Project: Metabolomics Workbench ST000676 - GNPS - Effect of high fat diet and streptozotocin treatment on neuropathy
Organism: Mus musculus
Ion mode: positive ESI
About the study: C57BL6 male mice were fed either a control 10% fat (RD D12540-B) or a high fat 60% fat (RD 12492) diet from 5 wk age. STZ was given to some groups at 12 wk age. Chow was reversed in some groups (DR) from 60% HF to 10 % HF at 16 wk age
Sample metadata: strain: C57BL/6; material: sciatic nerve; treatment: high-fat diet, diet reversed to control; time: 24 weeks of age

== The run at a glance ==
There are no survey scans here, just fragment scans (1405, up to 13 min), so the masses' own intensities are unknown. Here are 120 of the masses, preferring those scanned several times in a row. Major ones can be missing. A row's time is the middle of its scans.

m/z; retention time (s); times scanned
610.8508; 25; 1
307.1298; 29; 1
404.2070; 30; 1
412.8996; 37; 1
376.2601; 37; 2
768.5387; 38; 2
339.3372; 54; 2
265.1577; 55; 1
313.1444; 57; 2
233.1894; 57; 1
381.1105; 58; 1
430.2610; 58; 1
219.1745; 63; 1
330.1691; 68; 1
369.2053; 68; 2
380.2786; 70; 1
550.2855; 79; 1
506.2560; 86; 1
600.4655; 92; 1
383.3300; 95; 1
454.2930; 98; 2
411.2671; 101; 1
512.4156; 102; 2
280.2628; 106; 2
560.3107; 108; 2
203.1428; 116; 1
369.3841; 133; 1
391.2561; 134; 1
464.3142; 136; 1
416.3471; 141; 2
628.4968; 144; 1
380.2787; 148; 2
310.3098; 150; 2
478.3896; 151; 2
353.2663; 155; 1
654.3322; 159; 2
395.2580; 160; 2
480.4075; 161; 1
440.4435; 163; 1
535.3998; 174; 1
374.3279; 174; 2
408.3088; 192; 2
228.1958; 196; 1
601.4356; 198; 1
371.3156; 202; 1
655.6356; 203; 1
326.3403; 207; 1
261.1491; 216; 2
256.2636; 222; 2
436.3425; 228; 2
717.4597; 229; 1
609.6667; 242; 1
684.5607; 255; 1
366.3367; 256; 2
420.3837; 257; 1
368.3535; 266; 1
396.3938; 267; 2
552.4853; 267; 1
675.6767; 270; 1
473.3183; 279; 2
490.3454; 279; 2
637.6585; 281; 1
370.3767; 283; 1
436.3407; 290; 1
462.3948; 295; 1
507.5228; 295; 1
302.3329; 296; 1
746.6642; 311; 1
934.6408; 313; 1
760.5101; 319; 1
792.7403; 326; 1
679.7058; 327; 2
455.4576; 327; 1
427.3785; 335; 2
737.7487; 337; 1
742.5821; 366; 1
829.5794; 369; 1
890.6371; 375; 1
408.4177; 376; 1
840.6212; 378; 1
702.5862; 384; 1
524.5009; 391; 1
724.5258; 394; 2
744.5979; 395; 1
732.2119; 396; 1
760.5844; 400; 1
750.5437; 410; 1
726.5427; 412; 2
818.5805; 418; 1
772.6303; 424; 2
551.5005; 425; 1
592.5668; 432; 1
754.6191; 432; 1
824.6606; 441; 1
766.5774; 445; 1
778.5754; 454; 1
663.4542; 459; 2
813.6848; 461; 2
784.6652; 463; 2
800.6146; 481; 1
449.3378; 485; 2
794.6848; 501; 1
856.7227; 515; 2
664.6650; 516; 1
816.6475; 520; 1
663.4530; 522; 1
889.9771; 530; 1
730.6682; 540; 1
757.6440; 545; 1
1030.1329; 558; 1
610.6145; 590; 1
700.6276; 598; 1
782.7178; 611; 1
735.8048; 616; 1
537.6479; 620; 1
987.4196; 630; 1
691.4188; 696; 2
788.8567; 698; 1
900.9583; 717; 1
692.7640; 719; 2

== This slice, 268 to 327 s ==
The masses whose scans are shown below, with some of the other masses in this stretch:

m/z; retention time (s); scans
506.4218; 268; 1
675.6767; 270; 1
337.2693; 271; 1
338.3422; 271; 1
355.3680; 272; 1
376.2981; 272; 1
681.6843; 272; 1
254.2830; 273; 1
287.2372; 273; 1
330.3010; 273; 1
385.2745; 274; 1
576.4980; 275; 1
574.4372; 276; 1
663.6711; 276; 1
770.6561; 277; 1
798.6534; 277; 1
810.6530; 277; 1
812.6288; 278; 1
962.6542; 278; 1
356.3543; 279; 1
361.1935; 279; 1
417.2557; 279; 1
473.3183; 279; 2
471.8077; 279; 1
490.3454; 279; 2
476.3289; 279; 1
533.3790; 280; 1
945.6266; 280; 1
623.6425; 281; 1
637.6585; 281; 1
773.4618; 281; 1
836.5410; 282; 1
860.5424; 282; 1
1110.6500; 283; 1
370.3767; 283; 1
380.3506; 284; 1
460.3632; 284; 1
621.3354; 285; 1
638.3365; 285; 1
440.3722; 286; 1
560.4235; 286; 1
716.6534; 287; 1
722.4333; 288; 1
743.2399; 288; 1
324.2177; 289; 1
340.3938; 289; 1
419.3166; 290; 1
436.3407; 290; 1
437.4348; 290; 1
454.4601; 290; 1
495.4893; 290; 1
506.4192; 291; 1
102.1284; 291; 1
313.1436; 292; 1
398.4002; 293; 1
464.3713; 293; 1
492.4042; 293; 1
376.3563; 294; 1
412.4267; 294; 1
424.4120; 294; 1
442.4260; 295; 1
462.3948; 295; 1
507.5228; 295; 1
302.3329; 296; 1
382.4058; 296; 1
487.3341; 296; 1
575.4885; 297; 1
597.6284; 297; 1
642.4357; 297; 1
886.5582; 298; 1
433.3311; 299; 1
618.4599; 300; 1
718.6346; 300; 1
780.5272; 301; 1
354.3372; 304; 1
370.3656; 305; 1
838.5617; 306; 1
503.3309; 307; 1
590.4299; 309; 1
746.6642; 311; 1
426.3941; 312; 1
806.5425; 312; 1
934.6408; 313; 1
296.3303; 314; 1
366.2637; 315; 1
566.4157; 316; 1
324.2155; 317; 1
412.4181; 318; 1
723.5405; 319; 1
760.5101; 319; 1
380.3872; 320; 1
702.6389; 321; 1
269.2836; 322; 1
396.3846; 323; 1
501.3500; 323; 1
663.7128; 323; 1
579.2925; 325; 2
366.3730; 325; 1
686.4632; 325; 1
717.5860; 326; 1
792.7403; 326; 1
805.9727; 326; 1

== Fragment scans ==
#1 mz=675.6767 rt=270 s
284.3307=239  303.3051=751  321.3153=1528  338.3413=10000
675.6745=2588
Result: Composition C44H87N2O2+; not identified further. Class: Fatty Acyls.
Peak assignments: 303.3051 C22H39+; 321.3153 C22H41O+; 338.3413 C22H44NO+; 675.6745 precursor

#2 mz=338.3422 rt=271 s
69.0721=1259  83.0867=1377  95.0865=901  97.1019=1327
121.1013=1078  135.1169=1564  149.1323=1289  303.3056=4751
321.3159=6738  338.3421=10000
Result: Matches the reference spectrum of FA 22:1 amide: C22H43NO, ion [M+H]+.
Peak assignments: 83.0867 C6H11+; 95.0865 C7H11+; 97.1019 C7H13+; 121.1013 C9H13+; 135.1169 C10H15+; 149.1323 C11H17+; 303.3056 C22H39+ (H2O + NH3 lost); 321.3159 C22H41O+ (NH3 lost); 338.3421 precursor

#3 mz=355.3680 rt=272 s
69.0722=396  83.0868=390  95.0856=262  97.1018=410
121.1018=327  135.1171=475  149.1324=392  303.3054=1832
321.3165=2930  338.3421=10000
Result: Elutes with scan 2, and the two masses fit one molecule, C22H43NO, as [M+H]+ there and [M+NH4]+ here. That would make the ion C22H47N2O+.
Peak assignments: 97.1018 C7H13+; 135.1171 C10H15+; 338.3421 C22H44NO+ (NH3 lost)

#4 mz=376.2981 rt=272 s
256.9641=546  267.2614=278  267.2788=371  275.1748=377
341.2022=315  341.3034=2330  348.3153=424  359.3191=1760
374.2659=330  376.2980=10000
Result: Elutes with scan 2, and together they fit one molecule, C22H43NO, as [M+H]+ there and [M+K]+ here. That would make the ion C22H43KNO+.

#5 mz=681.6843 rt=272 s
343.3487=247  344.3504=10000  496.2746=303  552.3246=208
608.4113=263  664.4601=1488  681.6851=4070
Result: Ranked ion formulas (unconfirmed): C43H89N2O3+ 0.40.

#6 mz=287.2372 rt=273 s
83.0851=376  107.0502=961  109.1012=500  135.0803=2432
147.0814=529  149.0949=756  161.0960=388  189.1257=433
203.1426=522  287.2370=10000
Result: Ion C20H31O+, likely [M+H]+ of C20H30O; structure open.
Peak assignments: 83.0851 C6H11+; 107.0502 C7H7O+; 109.1012 C8H13+; 135.0803 C9H11O+; 147.0814 C10H11O+; 161.0960 C11H13O+; 203.1426 C14H19O+ (C6H12 lost); 287.2370 precursor

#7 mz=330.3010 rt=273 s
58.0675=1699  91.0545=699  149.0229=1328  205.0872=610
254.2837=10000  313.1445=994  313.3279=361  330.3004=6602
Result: Tentative composition C19H40NO3+.
Peak assignments: 91.0545 C7H7+; 254.2837 C17H36N+ (C2H4O3 lost); 330.3004 precursor

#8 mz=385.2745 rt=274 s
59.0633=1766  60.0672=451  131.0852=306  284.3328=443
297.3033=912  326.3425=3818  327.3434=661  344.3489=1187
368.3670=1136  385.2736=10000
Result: Tentative composition C25H37O3+. This scan alone may not settle the call.

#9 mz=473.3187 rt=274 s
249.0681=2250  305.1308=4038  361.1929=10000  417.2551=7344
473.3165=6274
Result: Tentative composition C29H46O3P+. Class: Benzene and substituted derivatives.
Peak assignments: 249.0681 C13H14O3P+; 305.1308 C17H22O3P+; 361.1929 C21H30O3P+; 417.2551 C25H38O3P+ (C4H8 lost); 473.3165 precursor

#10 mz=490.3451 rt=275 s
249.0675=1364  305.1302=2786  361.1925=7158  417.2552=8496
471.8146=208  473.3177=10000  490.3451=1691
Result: Tentative composition C29H49NO3P+. Class: Benzene and substituted derivatives.
Peak assignments: 249.0675 C13H14O3P+; 305.1302 C17H22O3P+; 361.1925 C21H30O3P+; 417.2552 C25H38O3P+ (C4H11N lost); 473.3177 C29H46O3P+ (NH3 lost); 490.3451 precursor

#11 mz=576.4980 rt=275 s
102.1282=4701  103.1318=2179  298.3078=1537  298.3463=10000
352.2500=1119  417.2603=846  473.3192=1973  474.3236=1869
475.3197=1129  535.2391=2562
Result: Tentative composition C36H66NO4+. This scan alone may not settle the call.
Peak assignments: 298.3463 C20H44N+; 352.2500 C20H34NO4+

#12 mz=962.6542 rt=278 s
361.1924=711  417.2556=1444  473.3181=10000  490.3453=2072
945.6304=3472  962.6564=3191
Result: Tentative composition C58H94NO6P2+. This ion alone may not settle the call.
Peak assignments: 945.6304 C58H91O6P2+ (NH3 lost); 962.6564 precursor

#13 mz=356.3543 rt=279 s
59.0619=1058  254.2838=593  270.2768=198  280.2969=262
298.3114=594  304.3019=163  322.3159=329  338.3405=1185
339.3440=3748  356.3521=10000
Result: Tentative composition C22H46NO2+.

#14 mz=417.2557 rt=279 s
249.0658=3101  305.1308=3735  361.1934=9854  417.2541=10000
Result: Ion C25H38O3P+, likely [M+H]+ of C25H37O3P; structure open. Class: Benzene and substituted derivatives. This scan alone may not settle the call.
Ranked candidates for C25H37O3P [M+H]+: CC(C)(C)c1ccc(OP(C)(=O)Oc2ccc(C(C)(C)C)cc2C(C)(C)C)cc1 (in silico), p=0.06; Cc1ccc(OP(O)Oc2ccc(C(C)(C)C)cc2C(C)(C)C)c(C(C)(C)C)c1, p=0.04; Cc1cc(C(C)(C)C)ccc1OP(O)Oc1ccc(C(C)(C)C)cc1C(C)(C)C, p=0.03; not listed, p=0.87
Peak assignments: 305.1308 C17H22O3P+; 361.1934 C21H30O3P+ (C4H8 lost); 417.2541 precursor

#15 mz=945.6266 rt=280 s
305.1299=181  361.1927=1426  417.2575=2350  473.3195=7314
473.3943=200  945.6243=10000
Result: Tentative composition C58H91O6P2+.

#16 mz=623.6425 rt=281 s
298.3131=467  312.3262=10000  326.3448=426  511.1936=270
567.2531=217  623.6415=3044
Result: Tentative composition C40H83N2O2+.
Peak assignments: 312.3262 C20H42NO+; 623.6415 precursor

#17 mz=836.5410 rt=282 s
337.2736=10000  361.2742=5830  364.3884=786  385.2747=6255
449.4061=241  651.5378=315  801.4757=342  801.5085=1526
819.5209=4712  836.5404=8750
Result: Ion C46H79NO10P+, likely [M+NH4]+ of C46H75O10P; structure open. Class: Glycerophospholipids.
Peak assignments: 337.2736 C21H37O3+; 361.2742 C23H37O3+; 385.2747 C25H37O3+; 801.5085 C46H74O9P+ (H2O + NH3 lost); 819.5209 C46H76O10P+ (NH3 lost); 836.5404 precursor

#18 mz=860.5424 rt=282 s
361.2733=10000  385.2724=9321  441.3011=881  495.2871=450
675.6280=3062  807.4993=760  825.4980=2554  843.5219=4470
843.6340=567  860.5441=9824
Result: Tentative composition C48H79NO10P+.
Peak assignments: 361.2733 C23H37O3+; 495.2871 C27H44O6P+; 807.4993 C48H72O8P+ (2 H2O + NH3 lost); 843.5219 C48H76O10P+ (NH3 lost); 860.5441 precursor

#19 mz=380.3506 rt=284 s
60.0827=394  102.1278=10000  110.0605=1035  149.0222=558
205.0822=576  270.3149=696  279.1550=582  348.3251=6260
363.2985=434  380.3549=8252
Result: Ranked ion formulas (unconfirmed): C24H46NO2+ 0.55. If right, neutral C24H45NO2, [M+H]+. Assuming C24H46NO2+: fragment formulas: 348.3251 C23H42NO+, 270.3149 C18H40N+, 110.0605 C6H8NO+, 102.1278 C6H16N+. Precursor loses CH4O to 348.3251.

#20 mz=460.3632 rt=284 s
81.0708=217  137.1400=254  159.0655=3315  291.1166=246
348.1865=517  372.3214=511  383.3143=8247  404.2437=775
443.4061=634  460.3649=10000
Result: Tentative composition C25H50NO6+.
Peak assignments: 159.0655 C7H11O4+; 383.3143 C23H43O4+ (C2H7NO2 lost); 460.3649 precursor

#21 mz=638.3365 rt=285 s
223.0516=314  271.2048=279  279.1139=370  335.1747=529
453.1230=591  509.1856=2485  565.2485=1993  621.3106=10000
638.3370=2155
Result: Tentative composition C33H54NO7P2+.
Ranked candidates for C33H50O7P2 [M+NH4]+: CC(C)(C)c1ccc(OP2OCC3(CO2)COP(=O)(Oc2ccc(C(C)(C)C)cc2C(C)(C)C)OC3)c(C(C)(C)C)c1, p=0.39; not listed, p=0.61
Peak assignments: 335.1747 C12H33O6P2+; 453.1230 C21H27O7P2+; 509.1856 C25H35O7P2+; 565.2485 C29H43O7P2+ (C4H11N lost); 621.3106 C33H51O7P2+ (NH3 lost); 638.3370 precursor

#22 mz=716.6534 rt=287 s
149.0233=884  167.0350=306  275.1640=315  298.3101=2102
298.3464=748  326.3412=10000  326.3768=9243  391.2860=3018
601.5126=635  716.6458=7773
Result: Ranked ion formulas (unconfirmed): C46H86NO4+ 0.72. Assuming C46H86NO4+: assigned product ions: 391.2860 C24H39O4+, 326.3768 C22H48N+, 326.3412 C21H44NO+, 298.3464 C20H44N+, 298.3101 C19H40NO+, 149.0233 C8H5O3+.

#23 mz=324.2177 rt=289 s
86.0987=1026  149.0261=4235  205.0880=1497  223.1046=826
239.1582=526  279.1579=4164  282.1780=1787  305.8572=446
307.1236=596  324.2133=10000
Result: Composition C18H30NO4+; not identified further. This scan alone may not settle the call.

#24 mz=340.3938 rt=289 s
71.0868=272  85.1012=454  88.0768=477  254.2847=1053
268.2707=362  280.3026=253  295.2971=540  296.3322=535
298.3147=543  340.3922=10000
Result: Tentative composition C23H50N+.

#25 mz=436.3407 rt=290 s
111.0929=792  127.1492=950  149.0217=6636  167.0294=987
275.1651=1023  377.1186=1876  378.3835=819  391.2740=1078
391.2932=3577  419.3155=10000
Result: Precursor loses NH3 to 419.3155. Small ions: 127.1492 C9H19+.

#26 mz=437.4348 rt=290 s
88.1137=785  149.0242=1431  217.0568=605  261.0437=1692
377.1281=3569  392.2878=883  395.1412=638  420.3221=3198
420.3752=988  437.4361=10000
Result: Tentative composition C29H57O2+. This ion alone may not settle the call.

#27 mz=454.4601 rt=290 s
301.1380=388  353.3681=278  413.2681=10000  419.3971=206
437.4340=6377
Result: Tentative composition C29H60NO2+. Some main peaks are unassigned, so the spectrum may be mixed.

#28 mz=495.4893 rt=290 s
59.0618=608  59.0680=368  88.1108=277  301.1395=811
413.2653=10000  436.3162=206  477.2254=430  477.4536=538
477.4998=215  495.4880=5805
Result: Tentative composition C31H63N2O2+. This ion alone may not settle the call.

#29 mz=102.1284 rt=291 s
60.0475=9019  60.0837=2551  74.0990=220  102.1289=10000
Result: Tentative composition C6H16N+.

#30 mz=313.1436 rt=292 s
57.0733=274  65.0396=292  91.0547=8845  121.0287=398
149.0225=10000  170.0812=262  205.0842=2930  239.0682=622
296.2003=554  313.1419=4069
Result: Likely Benzyl butyl phthalate, CCCCOC(=O)c1ccccc1C(=O)OCc1ccccc1 or a close isomer (C19H20O4, [M+H]+). Class: Benzene and substituted derivatives. This scan alone may not settle the call.
Peak assignments: 91.0547 C7H7+; 149.0225 C8H5O3+; 313.1419 precursor

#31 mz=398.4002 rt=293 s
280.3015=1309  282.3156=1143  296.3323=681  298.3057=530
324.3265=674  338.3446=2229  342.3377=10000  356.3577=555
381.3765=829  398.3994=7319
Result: Tentative composition C25H52NO2+.
Peak assignments: 280.3015 C19H38N+; 282.3156 C19H40N+; 296.3323 C20H42N+; 324.3265 C21H42NO+ (C4H10O lost); 342.3377 C21H44NO2+ (C4H8 lost); 398.3994 precursor

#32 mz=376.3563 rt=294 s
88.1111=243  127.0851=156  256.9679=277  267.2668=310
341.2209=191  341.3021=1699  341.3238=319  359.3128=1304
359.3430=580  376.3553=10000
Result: Composition C23H47NNaO+; not identified further. This ion alone may not settle the call.

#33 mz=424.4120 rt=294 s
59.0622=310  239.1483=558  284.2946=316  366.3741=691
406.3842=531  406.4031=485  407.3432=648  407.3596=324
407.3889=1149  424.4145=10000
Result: Precursor loses H2O to 406.4031.

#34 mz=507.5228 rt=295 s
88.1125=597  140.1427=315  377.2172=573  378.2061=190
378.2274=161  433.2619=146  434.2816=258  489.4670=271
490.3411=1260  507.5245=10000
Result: Small ions: 140.1427 C9H18N+, 88.1125 C5H14N+.

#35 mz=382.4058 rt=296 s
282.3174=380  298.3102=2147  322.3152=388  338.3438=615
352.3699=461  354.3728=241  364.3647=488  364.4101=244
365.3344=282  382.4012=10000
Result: Ranked ion formulas (unconfirmed): C25H52NO+ 0.53. If right, neutral C25H51NO, [M+H]+. Assuming C25H52NO+: assigned ions: 354.3728 C23H48NO+, 338.3438 C22H44NO+, 298.3102 C19H40NO+, 282.3174 C19H40N+.

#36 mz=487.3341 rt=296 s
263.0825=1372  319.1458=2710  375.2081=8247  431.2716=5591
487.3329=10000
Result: Ion C30H48O3P+, likely [M+H]+ of C30H47O3P; structure open. Class: Benzene and substituted derivatives.
Ranked candidates for C30H47O3P [M+H]+: CCP(=O)(Oc1ccc(C(C)(C)C)cc1C(C)(C)C)Oc1ccc(C(C)(C)C)cc1C(C)(C)C (in silico), p=0.08; bis(2,4-ditert-butyl-6-methylphenyl) hydrogen phosphite, Cc1cc(C(C)(C)C)cc(C(C)(C)C)c1OP(O)Oc1c(C)cc(C(C)(C)C)cc1C(C)(C)C, p=0.06; bis(2,4-ditert-butylphenyl) ethyl phosphite, CCOP(Oc1ccc(C(C)(C)C)cc1C(C)(C)C)Oc1ccc(C(C)(C)C)cc1C(C)(C)C, p=0.04; bis(2,6-ditert-butyl-4-methylphenyl) hydrogen phosphite, Cc1cc(C(C)(C)C)c(OP(O)Oc2c(C(C)(C)C)cc(C)cc2C(C)(C)C)c(C(C)(C)C)c1, p=0.04; not listed, p=0.78
Peak assignments: 263.0825 C14H16O3P+; 319.1458 C18H24O3P+; 375.2081 C22H32O3P+; 431.2716 C26H40O3P+ (C4H8 lost); 487.3329 precursor

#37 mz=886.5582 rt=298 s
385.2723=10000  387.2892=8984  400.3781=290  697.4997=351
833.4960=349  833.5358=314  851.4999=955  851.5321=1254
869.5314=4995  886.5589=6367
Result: Ion C50H81NO10P+, likely [M+NH4]+ of C50H77O10P; structure open. Class: Glycerophospholipids.
Peak assignments: 387.2892 C25H39O3+; 869.5314 C50H78O10P+ (NH3 lost); 886.5589 precursor

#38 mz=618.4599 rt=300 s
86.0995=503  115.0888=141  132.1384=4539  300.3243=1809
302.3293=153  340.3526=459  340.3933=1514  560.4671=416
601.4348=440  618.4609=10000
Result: Ranked ion formulas (unconfirmed): C39H60N3O3+ 0.24. Small ions: 132.1384 C7H18NO+.

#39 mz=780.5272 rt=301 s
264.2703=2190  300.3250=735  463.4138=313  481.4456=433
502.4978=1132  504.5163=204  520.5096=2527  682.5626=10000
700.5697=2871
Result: Ion C40H78NO11S+, likely [M+H]+ of C40H77NO11S; structure open. Class: Sphingolipids.
Peak assignments: 264.2703 C18H34N+; 300.3250 C19H42NO+; 481.4456 C31H61OS+; 502.4978 C34H64NO+; 520.5096 C34H66NO2+; 682.5626 C40H76NO7+ (H2O4S lost); 700.5697 C40H78NO8+ (SO3 lost)

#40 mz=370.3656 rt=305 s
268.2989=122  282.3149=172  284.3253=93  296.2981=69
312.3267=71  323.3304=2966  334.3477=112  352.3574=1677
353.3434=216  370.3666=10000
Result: Ion C23H48NO2+, likely [M+H]+ of C23H47NO2; structure open.
Peak assignments: 268.2989 C18H38N+; 282.3149 C19H40N+ (C4H8O2 lost); 323.3304 C22H43O+ (CH5NO lost); 352.3574 C23H46NO+ (H2O lost); 353.3434 C23H45O2+ (NH3 lost); 370.3666 precursor

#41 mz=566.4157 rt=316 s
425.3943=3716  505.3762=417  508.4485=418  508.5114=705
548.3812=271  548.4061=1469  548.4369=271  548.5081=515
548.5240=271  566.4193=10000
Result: Tentative composition C29H61NO7P+. This scan alone may not settle the call.

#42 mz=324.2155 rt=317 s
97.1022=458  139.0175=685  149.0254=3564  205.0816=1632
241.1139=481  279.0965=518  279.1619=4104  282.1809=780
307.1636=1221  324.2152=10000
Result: Tentative composition C18H30NO4+. This scan alone may not settle the call.

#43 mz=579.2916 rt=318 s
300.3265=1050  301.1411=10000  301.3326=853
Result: Tentative composition C32H44NaO8+.
Peak assignments: 301.1411 C16H22NaO4+

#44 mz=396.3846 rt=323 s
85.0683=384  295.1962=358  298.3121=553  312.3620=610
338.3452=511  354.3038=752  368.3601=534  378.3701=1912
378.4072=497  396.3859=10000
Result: Tentative composition C25H50NO2+.

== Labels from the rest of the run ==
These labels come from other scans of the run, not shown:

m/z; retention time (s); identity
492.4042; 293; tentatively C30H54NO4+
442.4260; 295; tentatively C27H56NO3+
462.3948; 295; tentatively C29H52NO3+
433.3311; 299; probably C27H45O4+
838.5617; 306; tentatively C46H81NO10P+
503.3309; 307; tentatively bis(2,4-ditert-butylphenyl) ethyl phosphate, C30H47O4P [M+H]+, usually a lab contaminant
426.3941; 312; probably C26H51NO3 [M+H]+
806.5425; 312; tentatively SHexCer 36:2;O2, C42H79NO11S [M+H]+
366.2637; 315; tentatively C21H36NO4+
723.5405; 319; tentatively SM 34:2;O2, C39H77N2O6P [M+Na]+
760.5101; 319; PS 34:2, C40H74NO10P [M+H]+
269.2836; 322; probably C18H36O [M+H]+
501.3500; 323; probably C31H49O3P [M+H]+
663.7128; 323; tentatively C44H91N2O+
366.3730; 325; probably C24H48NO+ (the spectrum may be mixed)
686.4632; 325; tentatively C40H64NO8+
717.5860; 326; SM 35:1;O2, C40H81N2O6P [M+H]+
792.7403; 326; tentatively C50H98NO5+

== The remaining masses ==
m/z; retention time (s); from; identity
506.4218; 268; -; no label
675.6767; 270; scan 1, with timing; probably [2M+H]+ of the molecule that gives 338.3422 (putatively FA 22:1 amide), usually a lab contaminant
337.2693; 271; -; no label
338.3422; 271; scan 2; putatively FA 22:1 amide, C22H43NO [M+H]+, usually a lab contaminant
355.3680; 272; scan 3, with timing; probably [M+NH4]+ of the molecule that gives 338.3422 (putatively FA 22:1 amide), usually a lab contaminant
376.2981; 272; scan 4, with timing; probably [M+K]+ of the molecule that gives 338.3422 (putatively FA 22:1 amide), usually a lab contaminant
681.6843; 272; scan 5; no label
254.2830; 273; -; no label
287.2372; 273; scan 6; probably C20H30O [M+H]+
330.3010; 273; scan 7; tentatively C19H40NO3+
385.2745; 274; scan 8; tentatively C25H37O3+
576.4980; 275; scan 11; tentatively C36H66NO4+
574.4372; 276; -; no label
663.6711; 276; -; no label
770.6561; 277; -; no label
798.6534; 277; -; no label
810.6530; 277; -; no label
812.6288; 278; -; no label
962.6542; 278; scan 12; tentatively C58H94NO6P2+
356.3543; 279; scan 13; tentatively C22H46NO2+
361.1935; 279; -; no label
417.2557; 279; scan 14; probably C25H37O3P [M+H]+
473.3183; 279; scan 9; tentatively C29H46O3P+
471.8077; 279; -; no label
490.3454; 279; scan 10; tentatively C29H49NO3P+
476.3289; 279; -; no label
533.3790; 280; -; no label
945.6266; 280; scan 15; tentatively C58H91O6P2+
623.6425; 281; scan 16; tentatively C40H83N2O2+
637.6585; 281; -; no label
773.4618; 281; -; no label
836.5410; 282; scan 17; probably C46H75O10P [M+NH4]+
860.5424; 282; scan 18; tentatively C48H79NO10P+
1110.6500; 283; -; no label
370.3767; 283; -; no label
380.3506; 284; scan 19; no label
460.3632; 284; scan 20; tentatively C25H50NO6+
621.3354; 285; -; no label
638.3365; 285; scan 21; tentatively C33H54NO7P2+
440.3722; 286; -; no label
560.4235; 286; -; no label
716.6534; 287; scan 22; no label
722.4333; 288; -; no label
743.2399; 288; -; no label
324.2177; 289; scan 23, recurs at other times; probably C18H30NO4+ (perhaps background, or a peak's tail)
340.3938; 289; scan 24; tentatively C23H50N+
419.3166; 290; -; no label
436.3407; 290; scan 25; no label
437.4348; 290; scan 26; tentatively C29H57O2+
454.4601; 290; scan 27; tentatively C29H60NO2+ (the spectrum may be mixed)
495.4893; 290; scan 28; tentatively C31H63N2O2+
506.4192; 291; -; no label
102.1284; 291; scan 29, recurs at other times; tentatively C6H16N+ (perhaps background, or a peak's tail)
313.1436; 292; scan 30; likely Benzyl butyl phthalate or an isomer, C19H20O4 [M+H]+, usually a lab contaminant
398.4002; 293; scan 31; tentatively C25H52NO2+
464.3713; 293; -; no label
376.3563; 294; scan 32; probably C23H47NNaO+
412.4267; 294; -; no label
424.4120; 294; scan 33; no label
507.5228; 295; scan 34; no label
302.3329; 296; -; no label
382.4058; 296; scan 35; no label
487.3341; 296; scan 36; probably C30H47O3P [M+H]+
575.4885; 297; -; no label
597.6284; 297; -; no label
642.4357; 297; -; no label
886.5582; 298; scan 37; probably C50H77O10P [M+NH4]+
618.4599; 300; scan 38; no label
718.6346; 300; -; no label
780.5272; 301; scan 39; probably C40H77NO11S [M+H]+
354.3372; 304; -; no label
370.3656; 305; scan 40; probably C23H47NO2 [M+H]+
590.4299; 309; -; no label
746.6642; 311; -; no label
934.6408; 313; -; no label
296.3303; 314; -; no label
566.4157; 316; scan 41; tentatively C29H61NO7P+
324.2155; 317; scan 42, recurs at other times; tentatively C18H30NO4+ (perhaps background, or a peak's tail)
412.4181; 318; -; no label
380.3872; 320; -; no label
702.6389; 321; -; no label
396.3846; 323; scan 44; tentatively C25H50NO2+
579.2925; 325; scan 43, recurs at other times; tentatively C32H44NaO8+ (perhaps background, or a peak's tail)
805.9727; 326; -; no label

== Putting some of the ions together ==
- At 271 s, 4 masses probably come from one molecule, putatively FA 22:1 amide (C22H43NO), usually a lab contaminant: 338.3422 [M+H]+, 355.3680 [M+NH4]+, 376.2981 [M+K]+ and 675.6767 [2M+H]+.